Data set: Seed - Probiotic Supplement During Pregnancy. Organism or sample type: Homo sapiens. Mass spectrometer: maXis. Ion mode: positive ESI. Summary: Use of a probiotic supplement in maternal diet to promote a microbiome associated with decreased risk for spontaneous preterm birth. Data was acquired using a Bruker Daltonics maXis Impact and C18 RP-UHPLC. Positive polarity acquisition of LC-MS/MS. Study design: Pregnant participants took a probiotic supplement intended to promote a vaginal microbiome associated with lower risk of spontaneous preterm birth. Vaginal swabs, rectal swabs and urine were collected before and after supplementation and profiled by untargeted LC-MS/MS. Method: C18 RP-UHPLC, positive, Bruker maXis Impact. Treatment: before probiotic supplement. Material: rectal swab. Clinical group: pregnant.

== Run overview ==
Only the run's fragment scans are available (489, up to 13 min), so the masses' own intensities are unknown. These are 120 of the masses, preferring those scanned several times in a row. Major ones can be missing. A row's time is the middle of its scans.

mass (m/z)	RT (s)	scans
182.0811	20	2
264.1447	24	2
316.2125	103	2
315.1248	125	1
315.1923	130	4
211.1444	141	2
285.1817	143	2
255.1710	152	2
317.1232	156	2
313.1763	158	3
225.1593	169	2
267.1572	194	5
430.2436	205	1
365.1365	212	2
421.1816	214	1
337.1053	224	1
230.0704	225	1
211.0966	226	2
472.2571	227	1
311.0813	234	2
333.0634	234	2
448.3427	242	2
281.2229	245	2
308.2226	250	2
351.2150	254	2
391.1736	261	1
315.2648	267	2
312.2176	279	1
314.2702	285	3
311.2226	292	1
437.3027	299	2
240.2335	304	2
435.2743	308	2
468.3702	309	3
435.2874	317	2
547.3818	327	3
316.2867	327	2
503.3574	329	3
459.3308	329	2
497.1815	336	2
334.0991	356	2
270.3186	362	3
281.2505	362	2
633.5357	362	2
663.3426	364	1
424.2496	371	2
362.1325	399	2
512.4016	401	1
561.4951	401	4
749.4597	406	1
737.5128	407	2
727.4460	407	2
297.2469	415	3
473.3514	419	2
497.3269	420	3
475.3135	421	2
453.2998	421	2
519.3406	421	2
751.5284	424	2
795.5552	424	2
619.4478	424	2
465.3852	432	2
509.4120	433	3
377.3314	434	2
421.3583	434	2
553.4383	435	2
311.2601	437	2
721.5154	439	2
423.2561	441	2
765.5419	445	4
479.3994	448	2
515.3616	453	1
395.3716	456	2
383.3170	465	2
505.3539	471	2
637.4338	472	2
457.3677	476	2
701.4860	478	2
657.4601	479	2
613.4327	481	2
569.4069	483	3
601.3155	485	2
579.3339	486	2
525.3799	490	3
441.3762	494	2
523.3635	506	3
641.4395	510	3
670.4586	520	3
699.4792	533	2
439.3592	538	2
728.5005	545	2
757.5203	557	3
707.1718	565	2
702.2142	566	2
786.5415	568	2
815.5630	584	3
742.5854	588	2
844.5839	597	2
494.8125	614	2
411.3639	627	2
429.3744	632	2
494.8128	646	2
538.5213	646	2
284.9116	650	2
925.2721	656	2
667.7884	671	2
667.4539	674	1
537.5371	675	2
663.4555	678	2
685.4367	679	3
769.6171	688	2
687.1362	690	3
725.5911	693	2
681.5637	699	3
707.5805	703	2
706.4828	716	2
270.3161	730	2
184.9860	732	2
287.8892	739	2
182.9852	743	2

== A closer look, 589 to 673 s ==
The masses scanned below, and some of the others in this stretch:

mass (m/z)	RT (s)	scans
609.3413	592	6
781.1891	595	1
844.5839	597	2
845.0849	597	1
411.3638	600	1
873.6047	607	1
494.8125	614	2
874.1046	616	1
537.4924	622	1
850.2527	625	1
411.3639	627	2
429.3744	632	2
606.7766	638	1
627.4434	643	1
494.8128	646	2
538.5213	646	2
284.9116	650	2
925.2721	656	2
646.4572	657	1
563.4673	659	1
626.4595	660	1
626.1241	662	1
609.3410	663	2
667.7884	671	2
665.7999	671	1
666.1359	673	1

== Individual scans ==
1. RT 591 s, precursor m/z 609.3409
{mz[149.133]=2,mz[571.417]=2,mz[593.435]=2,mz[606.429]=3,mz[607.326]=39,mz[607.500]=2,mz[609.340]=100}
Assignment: Ranked ion formulas (unconfirmed): C36H49O8+ 0.08. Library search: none.

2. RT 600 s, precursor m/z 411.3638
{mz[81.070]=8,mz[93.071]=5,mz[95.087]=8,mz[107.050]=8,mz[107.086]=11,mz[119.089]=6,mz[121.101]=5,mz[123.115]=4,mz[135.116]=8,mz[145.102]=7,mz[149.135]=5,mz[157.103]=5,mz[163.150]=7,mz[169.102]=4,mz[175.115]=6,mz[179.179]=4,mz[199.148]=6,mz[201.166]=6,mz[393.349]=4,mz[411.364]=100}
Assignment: Ion formula probably C29H47O+. (p = 0.76).
Assigned peaks: 411.364 = C29H47O+ precursor; 393.349 = C29H45+; 201.166 = C15H21+; 199.148 = C15H19+; 179.179 = C13H23+; 169.102 = C13H13+; 157.103 = C12H13+; 145.102 = C11H13+; 135.116 = C10H15+; 121.101 = C9H13+; 107.086 = C8H11+; 107.050 = C7H7O+; 95.087 = C7H11+; 93.071 = C7H9+; 81.070 = C6H9+

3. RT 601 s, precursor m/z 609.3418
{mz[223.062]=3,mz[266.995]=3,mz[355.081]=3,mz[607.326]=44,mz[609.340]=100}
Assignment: Ion formula probably C34H50NaO8+. A better scan would help confirm this.

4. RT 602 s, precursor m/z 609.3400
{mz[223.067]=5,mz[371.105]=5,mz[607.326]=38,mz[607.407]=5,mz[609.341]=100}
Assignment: Ion formula probably C34H50NaO8+. A better scan would help confirm this.

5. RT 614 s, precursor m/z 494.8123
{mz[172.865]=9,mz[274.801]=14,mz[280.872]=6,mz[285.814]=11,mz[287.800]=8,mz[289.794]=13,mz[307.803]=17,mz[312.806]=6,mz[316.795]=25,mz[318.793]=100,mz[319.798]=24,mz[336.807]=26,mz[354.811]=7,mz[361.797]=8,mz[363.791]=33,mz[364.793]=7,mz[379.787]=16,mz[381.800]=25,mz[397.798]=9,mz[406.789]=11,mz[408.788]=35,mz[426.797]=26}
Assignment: Reads as inorganic or metal-containing ion. (p = 0.80)

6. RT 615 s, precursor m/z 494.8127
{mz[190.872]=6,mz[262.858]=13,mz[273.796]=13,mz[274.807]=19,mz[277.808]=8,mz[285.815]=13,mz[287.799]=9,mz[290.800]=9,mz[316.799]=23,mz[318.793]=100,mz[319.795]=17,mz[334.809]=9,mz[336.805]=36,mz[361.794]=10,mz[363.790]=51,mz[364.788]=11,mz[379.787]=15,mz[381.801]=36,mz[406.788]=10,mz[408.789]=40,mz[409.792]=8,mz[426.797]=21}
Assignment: Reads as inorganic or metal-containing ion. (p = 0.80)

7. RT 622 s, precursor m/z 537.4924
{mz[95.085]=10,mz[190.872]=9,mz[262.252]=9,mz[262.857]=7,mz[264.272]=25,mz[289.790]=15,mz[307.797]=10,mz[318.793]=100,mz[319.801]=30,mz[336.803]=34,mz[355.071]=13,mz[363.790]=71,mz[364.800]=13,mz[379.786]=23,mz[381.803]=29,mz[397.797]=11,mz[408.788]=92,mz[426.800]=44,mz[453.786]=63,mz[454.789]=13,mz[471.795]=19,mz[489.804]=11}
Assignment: Formula: undetermined. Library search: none.

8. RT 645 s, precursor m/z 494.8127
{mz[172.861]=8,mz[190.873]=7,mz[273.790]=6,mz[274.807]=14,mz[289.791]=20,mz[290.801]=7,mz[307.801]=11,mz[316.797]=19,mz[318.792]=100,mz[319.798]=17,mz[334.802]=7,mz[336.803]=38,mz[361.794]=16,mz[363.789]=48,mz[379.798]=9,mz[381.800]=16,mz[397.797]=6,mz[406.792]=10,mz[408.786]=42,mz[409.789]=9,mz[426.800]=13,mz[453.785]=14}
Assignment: Reads as inorganic or metal-containing ion. (p = 0.80)

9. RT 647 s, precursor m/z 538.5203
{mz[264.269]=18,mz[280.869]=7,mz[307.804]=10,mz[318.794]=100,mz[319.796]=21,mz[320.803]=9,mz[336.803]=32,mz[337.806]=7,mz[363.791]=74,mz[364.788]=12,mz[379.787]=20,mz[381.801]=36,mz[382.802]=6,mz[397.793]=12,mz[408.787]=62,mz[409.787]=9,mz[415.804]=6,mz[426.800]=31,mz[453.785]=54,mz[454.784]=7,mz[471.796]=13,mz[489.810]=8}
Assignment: The ion is C34H68NO3+. Much of the strong signal is not assigned to this ion.

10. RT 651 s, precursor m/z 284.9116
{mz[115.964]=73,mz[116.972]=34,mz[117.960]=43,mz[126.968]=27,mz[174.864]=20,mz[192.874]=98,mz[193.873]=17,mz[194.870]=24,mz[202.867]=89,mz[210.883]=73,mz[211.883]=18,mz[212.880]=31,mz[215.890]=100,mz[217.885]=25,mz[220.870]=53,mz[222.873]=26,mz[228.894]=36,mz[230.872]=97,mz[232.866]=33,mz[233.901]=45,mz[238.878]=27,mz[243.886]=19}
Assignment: Reads as inorganic or metal-containing ion. (p = 0.80)

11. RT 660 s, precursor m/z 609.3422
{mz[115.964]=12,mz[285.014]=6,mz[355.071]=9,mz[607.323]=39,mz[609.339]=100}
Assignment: Ion formula probably C34H50NaO8+. A better scan would help confirm this.

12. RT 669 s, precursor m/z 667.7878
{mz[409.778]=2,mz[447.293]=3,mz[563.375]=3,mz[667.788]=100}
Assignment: Reads as inorganic or metal-containing ion. A better scan would help confirm this. (p = 0.77)

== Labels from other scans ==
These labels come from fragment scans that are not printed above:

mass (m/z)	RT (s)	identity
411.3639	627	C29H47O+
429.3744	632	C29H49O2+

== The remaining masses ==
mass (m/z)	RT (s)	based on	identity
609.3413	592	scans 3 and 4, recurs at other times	tentatively C34H50NaO8+ (perhaps background, or a peak's tail)
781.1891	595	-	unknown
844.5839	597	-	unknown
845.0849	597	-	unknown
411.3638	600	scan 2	tentatively C29H47O+
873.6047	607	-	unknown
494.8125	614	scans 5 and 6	probably an inorganic or metal-containing ion
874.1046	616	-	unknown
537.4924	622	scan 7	unknown
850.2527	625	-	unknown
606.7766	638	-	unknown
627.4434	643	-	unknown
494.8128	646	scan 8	probably an inorganic or metal-containing ion
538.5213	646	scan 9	probably C34H68NO3+ (the spectrum may be mixed)
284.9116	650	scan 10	probably an inorganic or metal-containing ion
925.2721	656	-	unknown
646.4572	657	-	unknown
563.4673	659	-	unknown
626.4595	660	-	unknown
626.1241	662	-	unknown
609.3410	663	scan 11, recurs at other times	tentatively C34H50NaO8+ (perhaps background, or a peak's tail)
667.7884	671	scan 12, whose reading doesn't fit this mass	unknown
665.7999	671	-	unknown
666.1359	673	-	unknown